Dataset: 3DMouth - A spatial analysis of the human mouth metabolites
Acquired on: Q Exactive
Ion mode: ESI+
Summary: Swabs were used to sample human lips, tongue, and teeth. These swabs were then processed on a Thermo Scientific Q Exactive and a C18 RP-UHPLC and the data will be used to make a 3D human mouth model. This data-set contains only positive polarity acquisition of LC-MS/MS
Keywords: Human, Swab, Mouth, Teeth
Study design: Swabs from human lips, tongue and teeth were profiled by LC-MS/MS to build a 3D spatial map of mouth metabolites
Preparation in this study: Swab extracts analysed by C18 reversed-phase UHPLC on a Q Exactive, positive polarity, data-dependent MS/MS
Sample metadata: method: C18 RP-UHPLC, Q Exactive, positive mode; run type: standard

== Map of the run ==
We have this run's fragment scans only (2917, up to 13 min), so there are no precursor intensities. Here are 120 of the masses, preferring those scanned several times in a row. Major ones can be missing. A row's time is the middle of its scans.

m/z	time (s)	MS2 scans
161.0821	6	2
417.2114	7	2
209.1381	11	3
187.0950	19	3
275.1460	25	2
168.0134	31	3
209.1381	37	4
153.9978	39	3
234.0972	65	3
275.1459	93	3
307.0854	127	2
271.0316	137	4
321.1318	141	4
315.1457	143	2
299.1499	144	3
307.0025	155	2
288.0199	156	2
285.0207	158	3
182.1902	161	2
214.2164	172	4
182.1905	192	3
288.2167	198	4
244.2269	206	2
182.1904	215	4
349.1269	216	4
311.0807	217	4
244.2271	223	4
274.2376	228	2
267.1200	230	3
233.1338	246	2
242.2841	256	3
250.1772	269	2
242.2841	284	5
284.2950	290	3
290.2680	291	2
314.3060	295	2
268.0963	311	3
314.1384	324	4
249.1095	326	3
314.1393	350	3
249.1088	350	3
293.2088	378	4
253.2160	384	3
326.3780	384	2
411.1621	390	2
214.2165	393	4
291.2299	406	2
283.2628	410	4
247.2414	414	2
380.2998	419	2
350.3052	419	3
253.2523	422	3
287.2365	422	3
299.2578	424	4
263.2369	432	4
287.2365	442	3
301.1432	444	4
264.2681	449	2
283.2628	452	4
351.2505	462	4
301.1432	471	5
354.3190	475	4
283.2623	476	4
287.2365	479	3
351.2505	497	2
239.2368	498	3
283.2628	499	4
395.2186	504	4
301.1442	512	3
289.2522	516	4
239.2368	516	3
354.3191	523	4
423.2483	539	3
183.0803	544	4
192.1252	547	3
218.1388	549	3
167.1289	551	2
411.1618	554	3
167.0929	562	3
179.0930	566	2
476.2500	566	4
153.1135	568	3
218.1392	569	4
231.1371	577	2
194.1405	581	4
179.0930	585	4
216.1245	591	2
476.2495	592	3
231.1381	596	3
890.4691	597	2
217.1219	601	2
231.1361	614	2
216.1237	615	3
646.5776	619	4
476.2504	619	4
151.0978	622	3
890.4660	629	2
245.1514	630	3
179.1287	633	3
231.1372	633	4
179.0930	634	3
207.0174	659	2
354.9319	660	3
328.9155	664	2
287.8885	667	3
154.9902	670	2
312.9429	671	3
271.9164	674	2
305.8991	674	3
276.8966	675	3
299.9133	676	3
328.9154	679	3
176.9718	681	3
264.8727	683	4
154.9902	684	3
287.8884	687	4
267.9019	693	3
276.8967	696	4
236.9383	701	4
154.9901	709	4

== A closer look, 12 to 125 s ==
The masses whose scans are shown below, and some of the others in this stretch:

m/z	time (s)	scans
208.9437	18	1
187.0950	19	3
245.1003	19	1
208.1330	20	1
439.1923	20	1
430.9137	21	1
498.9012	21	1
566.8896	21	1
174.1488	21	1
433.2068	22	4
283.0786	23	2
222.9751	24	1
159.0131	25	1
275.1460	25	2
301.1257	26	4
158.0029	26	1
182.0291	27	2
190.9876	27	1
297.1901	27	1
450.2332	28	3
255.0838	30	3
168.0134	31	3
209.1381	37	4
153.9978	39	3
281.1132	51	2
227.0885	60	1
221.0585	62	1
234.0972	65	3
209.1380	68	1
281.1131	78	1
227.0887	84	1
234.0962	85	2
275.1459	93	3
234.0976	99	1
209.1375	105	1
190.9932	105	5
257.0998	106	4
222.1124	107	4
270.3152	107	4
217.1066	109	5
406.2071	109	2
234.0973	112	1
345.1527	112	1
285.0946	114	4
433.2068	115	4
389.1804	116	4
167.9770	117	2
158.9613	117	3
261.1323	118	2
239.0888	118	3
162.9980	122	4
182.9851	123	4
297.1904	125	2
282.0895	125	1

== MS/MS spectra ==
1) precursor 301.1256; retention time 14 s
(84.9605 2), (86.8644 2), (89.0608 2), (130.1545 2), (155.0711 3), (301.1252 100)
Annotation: Tentative composition C12H22NaO7+. A better scan would help confirm this.

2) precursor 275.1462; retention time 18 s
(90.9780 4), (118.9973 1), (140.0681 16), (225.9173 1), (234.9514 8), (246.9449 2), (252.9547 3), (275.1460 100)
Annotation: Likely inorganic or metal-containing ion. A better scan would help confirm this. Estimated probability 0.78.

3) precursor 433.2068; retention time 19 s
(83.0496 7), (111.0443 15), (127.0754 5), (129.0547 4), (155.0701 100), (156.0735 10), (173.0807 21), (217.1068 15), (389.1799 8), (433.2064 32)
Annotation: Tentatively 1,4,7,14,17,20-hexaoxacyclohexacosane-8,13,21,26-tetrone, O=C1CCCCC(=O)OCCOCCOC(=O)CCCCC(=O)OCCOCCO1 (C20H32O10, [M+H]+). Estimated probability 0.67.
Annotated peaks: 83.0496 C5H7O+; 111.0443 C6H7O2+; 127.0754 C7H11O2+; 129.0547 C6H9O3+; 155.0701 C8H11O3+; 173.0807 C8H13O4+; 217.1068 C10H17O5+; 389.1799 C18H29O9+ (C2H4O lost); 433.2064 C20H33O10+ precursor
Ranked candidates for C20H32O10 [M+H]+: 1,4,7,14,17,20-hexaoxacyclohexacosane-8,13,21,26-tetrone, O=C1CCCCC(=O)OCCOCCOC(=O)CCCCC(=O)OCCOCCO1 (67%); not listed (33%)

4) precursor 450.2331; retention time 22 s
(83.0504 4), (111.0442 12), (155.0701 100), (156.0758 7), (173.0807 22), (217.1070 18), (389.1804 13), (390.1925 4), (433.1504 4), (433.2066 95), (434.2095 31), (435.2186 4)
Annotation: [M+NH4]+ of C20H32O10, probably 1,4,7,14,17,20-hexaoxacyclohexacosane-8,13,21,26-tetrone, O=C1CCCCC(=O)OCCOCCOC(=O)CCCCC(=O)OCCOCCO1. Estimated probability 0.74. Likely class: Carboxylic acids and derivatives.
Annotated peaks: 83.0504 C5H7O+; 111.0442 C6H7O2+; 155.0701 C8H11O3+; 173.0807 C8H13O4+; 217.1070 C10H17O5+; 389.1804 C18H29O9+ (C2H7NO lost); 433.2066 C20H33O10+ (NH3 lost)
Ranked candidates for C20H32O10 [M+NH4]+: 1,4,7,14,17,20-hexaoxacyclohexacosane-8,13,21,26-tetrone, O=C1CCCCC(=O)OCCOCCOC(=O)CCCCC(=O)OCCOCCO1 (74%); not listed (26%)

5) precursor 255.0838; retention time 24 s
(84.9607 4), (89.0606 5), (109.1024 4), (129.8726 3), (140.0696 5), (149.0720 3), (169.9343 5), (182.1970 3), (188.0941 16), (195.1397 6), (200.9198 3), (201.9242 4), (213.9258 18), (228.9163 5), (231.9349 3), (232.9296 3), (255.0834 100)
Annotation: Tentative composition C10H16NaO6+. Another ion of the same compound would help confirm this.

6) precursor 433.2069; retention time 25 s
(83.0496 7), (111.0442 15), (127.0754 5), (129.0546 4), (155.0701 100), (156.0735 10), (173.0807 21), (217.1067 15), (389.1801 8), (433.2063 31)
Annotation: Tentatively 1,4,7,14,17,20-hexaoxacyclohexacosane-8,13,21,26-tetrone, O=C1CCCCC(=O)OCCOCCOC(=O)CCCCC(=O)OCCOCCO1 (C20H32O10, [M+H]+). Estimated probability 0.67. Likely class: Carboxylic acids and derivatives.
Annotated peaks: 83.0496 C5H7O+; 111.0442 C6H7O2+; 127.0754 C7H11O2+; 129.0546 C6H9O3+; 155.0701 C8H11O3+; 173.0807 C8H13O4+; 217.1067 C10H17O5+; 389.1801 C18H29O9+ (C2H4O lost); 433.2063 C20H33O10+ precursor
Ranked candidates for C20H32O10 [M+H]+: 1,4,7,14,17,20-hexaoxacyclohexacosane-8,13,21,26-tetrone, O=C1CCCCC(=O)OCCOCCOC(=O)CCCCC(=O)OCCOCCO1 (67%); not listed (33%)

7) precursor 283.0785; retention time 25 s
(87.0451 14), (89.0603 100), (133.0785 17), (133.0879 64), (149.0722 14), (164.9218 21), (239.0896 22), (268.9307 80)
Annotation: Neutral losses: CO2 to 239.0896. Fragments with one fitting formula: 89.0603 C4H9O2+, 87.0451 C4H7O2+.

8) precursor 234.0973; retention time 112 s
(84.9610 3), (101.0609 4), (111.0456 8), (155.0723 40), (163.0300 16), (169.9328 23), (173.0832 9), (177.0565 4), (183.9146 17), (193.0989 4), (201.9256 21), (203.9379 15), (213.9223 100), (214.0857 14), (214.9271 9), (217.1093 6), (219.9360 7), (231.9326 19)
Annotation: Tentative composition C9H16NO6+. The call may need more than this one scan. Some main peaks are unassigned, so the spectrum may be mixed.

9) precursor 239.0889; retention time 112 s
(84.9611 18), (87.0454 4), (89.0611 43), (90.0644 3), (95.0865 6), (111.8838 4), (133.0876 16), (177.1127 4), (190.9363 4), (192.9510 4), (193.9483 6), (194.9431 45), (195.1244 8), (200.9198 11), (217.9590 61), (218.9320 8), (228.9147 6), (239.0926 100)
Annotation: Fragments with one fitting formula: 95.0865 C7H11+, 89.0611 C4H9O2+, 87.0454 C4H7O2+.

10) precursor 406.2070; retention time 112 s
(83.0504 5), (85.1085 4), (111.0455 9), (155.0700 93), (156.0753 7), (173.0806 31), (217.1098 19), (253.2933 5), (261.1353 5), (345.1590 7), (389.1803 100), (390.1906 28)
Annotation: [M+NH4]+ of C18H28O9; a weak lead is 1,4,7,14,17-pentaoxacyclotricosane-8,13,18,23-tetrone, O=C1CCCCC(=O)OCCOC(=O)CCCCC(=O)OCCOCCO1 or something close to it. Estimated probability 0.53.
Annotated peaks: 83.0504 C5H7O+; 111.0455 C6H7O2+; 155.0700 C8H11O3+; 173.0806 C8H13O4+; 217.1098 C13H15NO2+•; 261.1353 C12H21O6+; 389.1803 C18H29O9+ (NH3 lost); 390.1906 C18H30O9+•
Ranked candidates for C18H28O9 [M+NH4]+: 1,4,7,14,17-pentaoxacyclotricosane-8,13,18,23-tetrone, O=C1CCCCC(=O)OCCOC(=O)CCCCC(=O)OCCOCCO1 (38%); not listed (62%)

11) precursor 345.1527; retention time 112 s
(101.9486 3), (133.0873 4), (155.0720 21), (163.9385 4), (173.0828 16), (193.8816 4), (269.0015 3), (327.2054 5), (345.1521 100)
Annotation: Tentative composition C14H26NaO8+. Another ion of the same compound would help confirm this.

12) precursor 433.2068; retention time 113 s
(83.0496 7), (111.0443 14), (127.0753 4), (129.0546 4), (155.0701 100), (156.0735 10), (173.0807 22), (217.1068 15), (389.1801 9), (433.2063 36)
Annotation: Tentatively 1,4,7,14,17,20-hexaoxacyclohexacosane-8,13,21,26-tetrone, O=C1CCCCC(=O)OCCOCCOC(=O)CCCCC(=O)OCCOCCO1 (C20H32O10, [M+H]+). Estimated probability 0.67. Likely class: Carboxylic acids and derivatives.
Annotated peaks: 83.0496 C5H7O+; 111.0443 C6H7O2+; 127.0753 C7H11O2+; 129.0546 C6H9O3+; 155.0701 C8H11O3+; 173.0807 C8H13O4+; 217.1068 C10H17O5+; 389.1801 C18H29O9+ (C2H4O lost); 433.2063 C20H33O10+ precursor
Ranked candidates for C20H32O10 [M+H]+: 1,4,7,14,17,20-hexaoxacyclohexacosane-8,13,21,26-tetrone, O=C1CCCCC(=O)OCCOCCOC(=O)CCCCC(=O)OCCOCCO1 (67%); not listed (33%)

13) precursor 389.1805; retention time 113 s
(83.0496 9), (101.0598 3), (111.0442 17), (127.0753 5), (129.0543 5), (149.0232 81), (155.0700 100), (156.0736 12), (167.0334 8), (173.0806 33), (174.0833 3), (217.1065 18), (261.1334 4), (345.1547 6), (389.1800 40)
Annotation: Tentatively 1,4,7,14,17-pentaoxacyclotricosane-8,13,18,23-tetrone, O=C1CCCCC(=O)OCCOC(=O)CCCCC(=O)OCCOCCO1 (C18H28O9, [M+H]+). Estimated probability 0.65.
Annotated peaks: 83.0496 C5H7O+; 111.0442 C6H7O2+; 127.0753 C7H11O2+; 129.0543 C6H9O3+; 149.0232 C8H5O3+; 155.0700 C8H11O3+; 167.0334 C8H7O4+; 173.0806 C8H13O4+; 217.1065 C10H17O5+; 261.1334 C12H21O6+; 345.1547 C16H25O8+ (C2H4O lost); 389.1800 C18H29O9+ precursor
Ranked candidates for C18H28O9 [M+H]+: 1,4,7,14,17-pentaoxacyclotricosane-8,13,18,23-tetrone, O=C1CCCCC(=O)OCCOC(=O)CCCCC(=O)OCCOCCO1 (65%); not listed (35%)

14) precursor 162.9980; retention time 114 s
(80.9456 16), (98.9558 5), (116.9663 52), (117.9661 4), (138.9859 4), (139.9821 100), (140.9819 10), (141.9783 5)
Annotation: Likely inorganic or metal-containing ion. Estimated probability 0.80.

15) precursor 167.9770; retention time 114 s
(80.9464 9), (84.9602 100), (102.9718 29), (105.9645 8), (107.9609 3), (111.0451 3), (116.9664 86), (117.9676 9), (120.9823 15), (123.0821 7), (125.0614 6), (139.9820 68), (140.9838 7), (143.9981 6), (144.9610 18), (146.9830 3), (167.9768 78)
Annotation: Likely inorganic or metal-containing ion. Estimated probability 0.80.

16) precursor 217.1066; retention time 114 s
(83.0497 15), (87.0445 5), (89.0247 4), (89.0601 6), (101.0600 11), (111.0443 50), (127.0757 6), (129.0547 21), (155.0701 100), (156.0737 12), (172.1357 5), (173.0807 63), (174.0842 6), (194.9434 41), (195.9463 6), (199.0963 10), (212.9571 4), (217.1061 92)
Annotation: Tentatively Lactone G (AA-DEG), O=C1CCCCC(=O)OCCOCCO1 (C10H16O5, [M+H]+). Estimated probability 0.62.
Annotated peaks: 83.0497 C5H7O+; 87.0445 C4H7O2+; 89.0601 C4H9O2+; 101.0600 C5H9O2+; 111.0443 C6H7O2+; 127.0757 C7H11O2+ (C3H6O3 lost); 129.0547 C6H9O3+ (C4H8O2 lost); 155.0701 C8H11O3+ (C2H6O2 lost); 173.0807 C8H13O4+ (C2H4O lost); 199.0963 C10H15O4+ (H2O lost); 217.1061 C10H17O5+ precursor
Ranked candidates for C10H16O5 [M+H]+: Lactone G (AA-DEG), O=C1CCCCC(=O)OCCOCCO1 (62%); not listed (38%)

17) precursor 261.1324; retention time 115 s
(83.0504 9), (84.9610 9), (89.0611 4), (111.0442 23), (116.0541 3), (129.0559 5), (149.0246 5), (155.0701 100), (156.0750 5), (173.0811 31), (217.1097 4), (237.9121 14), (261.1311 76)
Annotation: Probably not a sample metabolite as such: magnesium adduct ion, MgC12H19N3O2+. Estimated probability 0.65.

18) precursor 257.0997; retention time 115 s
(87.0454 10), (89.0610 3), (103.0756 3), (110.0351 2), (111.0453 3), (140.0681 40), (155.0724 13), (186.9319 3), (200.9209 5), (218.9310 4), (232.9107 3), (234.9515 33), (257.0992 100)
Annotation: Composition C10H18NaO6+; not identified further. Another ion of the same compound would help confirm this.

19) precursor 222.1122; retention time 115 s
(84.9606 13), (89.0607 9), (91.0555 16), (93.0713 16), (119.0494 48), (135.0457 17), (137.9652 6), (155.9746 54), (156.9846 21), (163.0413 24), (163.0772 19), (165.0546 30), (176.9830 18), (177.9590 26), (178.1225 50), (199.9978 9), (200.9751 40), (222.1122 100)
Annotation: Composition C12H16NO3+; not identified further.

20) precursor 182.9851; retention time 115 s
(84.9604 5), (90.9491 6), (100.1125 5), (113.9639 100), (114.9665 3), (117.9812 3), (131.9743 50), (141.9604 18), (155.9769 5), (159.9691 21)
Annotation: Likely inorganic or metal-containing ion. Estimated probability 0.80.

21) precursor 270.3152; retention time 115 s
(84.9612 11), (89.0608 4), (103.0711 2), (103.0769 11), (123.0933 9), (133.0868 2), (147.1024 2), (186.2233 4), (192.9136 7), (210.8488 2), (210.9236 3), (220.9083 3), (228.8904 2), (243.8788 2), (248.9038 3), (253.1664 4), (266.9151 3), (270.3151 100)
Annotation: Tentative composition C18H40N+. A better scan would help confirm this.

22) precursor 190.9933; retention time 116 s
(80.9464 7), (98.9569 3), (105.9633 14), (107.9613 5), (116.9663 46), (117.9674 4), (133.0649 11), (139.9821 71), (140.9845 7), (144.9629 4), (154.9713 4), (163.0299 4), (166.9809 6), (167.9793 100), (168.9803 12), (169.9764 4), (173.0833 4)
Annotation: Likely inorganic or metal-containing ion. Estimated probability 0.80.

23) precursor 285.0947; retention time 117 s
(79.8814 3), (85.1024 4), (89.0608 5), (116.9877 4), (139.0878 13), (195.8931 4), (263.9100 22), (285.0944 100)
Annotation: Tentative composition C11H18NaO7+. Another ion of the same compound would help confirm this.

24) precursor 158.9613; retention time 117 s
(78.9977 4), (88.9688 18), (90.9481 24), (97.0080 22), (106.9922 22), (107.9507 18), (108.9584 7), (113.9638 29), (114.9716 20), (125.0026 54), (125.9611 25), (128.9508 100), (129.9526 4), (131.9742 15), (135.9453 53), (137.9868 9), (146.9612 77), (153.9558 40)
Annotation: Likely salt cluster ion. Estimated probability 0.80.

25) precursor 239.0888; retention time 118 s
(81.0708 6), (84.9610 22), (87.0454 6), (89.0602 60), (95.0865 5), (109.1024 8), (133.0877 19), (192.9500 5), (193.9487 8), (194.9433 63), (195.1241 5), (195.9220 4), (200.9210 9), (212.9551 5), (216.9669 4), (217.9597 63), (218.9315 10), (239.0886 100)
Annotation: Composition C10H16NaO5+; not identified further. Another ion of the same compound would help confirm this.

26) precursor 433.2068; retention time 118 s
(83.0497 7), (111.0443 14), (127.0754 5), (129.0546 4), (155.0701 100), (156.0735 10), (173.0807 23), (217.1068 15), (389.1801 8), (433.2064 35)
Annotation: Tentatively 1,4,7,14,17,20-hexaoxacyclohexacosane-8,13,21,26-tetrone, O=C1CCCCC(=O)OCCOCCOC(=O)CCCCC(=O)OCCOCCO1 (C20H32O10, [M+H]+). Estimated probability 0.67.
Annotated peaks: 83.0497 C5H7O+; 111.0443 C6H7O2+; 127.0754 C7H11O2+; 155.0701 C8H11O3+; 173.0807 C8H13O4+; 217.1068 C10H17O5+; 389.1801 C18H29O9+ (C2H4O lost); 433.2064 C20H33O10+ precursor
Ranked candidates for C20H32O10 [M+H]+: 1,4,7,14,17,20-hexaoxacyclohexacosane-8,13,21,26-tetrone, O=C1CCCCC(=O)OCCOCCOC(=O)CCCCC(=O)OCCOCCO1 (67%); not listed (33%)

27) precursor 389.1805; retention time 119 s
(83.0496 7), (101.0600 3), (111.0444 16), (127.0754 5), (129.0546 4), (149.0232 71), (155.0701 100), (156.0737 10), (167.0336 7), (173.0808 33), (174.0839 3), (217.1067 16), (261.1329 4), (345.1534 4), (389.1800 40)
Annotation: Tentatively 1,4,7,14,17-pentaoxacyclotricosane-8,13,18,23-tetrone, O=C1CCCCC(=O)OCCOC(=O)CCCCC(=O)OCCOCCO1 (C18H28O9, [M+H]+). Estimated probability 0.65.
Annotated peaks: 83.0496 C5H7O+; 111.0444 C6H7O2+; 127.0754 C7H11O2+; 149.0232 C8H5O3+; 155.0701 C8H11O3+; 167.0336 C8H7O4+; 173.0808 C8H13O4+; 217.1067 C10H17O5+; 389.1800 C18H29O9+ precursor
Ranked candidates for C18H28O9 [M+H]+: 1,4,7,14,17-pentaoxacyclotricosane-8,13,18,23-tetrone, O=C1CCCCC(=O)OCCOC(=O)CCCCC(=O)OCCOCCO1 (65%); not listed (35%)

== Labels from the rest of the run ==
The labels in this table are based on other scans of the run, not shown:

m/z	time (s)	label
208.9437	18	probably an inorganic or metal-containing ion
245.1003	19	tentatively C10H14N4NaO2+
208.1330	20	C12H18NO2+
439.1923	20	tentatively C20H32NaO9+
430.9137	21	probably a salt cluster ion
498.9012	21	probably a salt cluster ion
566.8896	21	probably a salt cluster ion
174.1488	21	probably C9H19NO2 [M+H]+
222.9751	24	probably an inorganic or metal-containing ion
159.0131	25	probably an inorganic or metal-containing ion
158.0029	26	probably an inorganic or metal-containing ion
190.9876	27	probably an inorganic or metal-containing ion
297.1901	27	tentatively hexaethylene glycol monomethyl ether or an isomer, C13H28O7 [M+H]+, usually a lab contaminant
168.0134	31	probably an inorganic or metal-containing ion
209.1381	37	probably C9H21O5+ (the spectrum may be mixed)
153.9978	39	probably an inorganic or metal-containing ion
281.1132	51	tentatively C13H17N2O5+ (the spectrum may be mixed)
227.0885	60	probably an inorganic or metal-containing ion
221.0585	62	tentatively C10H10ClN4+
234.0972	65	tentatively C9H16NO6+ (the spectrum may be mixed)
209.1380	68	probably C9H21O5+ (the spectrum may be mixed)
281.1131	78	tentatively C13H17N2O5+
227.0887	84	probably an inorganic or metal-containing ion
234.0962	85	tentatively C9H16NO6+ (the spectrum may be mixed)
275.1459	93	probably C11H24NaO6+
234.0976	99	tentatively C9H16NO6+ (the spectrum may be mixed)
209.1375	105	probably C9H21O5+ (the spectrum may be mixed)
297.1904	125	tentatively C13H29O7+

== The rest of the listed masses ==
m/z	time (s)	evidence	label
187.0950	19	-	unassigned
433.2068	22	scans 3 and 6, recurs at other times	tentatively 1,4,7,14,17,20-hexaoxacyclohexacosane-8,13,21,26-tetrone, C20H32O10 [M+H]+, usually a lab contaminant (perhaps background, or a peak's tail)
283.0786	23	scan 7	unassigned
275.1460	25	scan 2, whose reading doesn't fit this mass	unassigned
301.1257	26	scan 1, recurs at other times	tentatively C12H22NaO7+ (perhaps background, or a peak's tail)
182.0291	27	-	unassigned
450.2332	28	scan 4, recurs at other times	likely 1,4,7,14,17,20-hexaoxacyclohexacosane-8,13,21,26-tetrone, C20H32O10 [M+NH4]+, usually a lab contaminant (perhaps background, or a peak's tail)
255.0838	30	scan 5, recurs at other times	tentatively C10H16NaO6+ (perhaps background, or a peak's tail)
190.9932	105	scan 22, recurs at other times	probably an inorganic or metal-containing ion (perhaps background, or a peak's tail)
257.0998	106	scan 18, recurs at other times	probably C10H18NaO6+ (perhaps background, or a peak's tail)
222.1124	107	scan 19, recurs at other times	probably C12H16NO3+ (perhaps background, or a peak's tail)
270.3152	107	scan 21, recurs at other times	tentatively C18H40N+ (perhaps background, or a peak's tail)
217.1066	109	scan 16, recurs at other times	tentatively Lactone G (AA-DEG), C10H16O5 [M+H]+, usually a lab contaminant (perhaps background, or a peak's tail)
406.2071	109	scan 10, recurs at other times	tentatively 1,4,7,14,17-pentaoxacyclotricosane-8,13,18,23-tetrone or an isomer, C18H28O9 [M+NH4]+, usually a lab contaminant (perhaps background, or a peak's tail)
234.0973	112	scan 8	tentatively C9H16NO6+ (the spectrum may be mixed)
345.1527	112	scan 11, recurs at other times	tentatively C14H26NaO8+ (perhaps background, or a peak's tail)
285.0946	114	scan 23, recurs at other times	tentatively C11H18NaO7+ (perhaps background, or a peak's tail)
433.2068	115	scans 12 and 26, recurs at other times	tentatively 1,4,7,14,17,20-hexaoxacyclohexacosane-8,13,21,26-tetrone, C20H32O10 [M+H]+, usually a lab contaminant (perhaps background, or a peak's tail)
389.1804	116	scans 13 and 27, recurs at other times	tentatively 1,4,7,14,17-pentaoxacyclotricosane-8,13,18,23-tetrone, C18H28O9 [M+H]+, usually a lab contaminant (perhaps background, or a peak's tail)
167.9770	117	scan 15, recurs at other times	probably an inorganic or metal-containing ion (perhaps background, or a peak's tail)
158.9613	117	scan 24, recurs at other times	probably a salt cluster ion (perhaps background, or a peak's tail)
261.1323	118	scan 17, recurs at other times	probably a magnesium adduct ion (perhaps background, or a peak's tail)
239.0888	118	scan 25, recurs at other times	probably C10H16NaO5+ (perhaps background, or a peak's tail)
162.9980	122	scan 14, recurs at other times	probably an inorganic or metal-containing ion (perhaps background, or a peak's tail)
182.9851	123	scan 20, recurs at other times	probably an inorganic or metal-containing ion (perhaps background, or a peak's tail)
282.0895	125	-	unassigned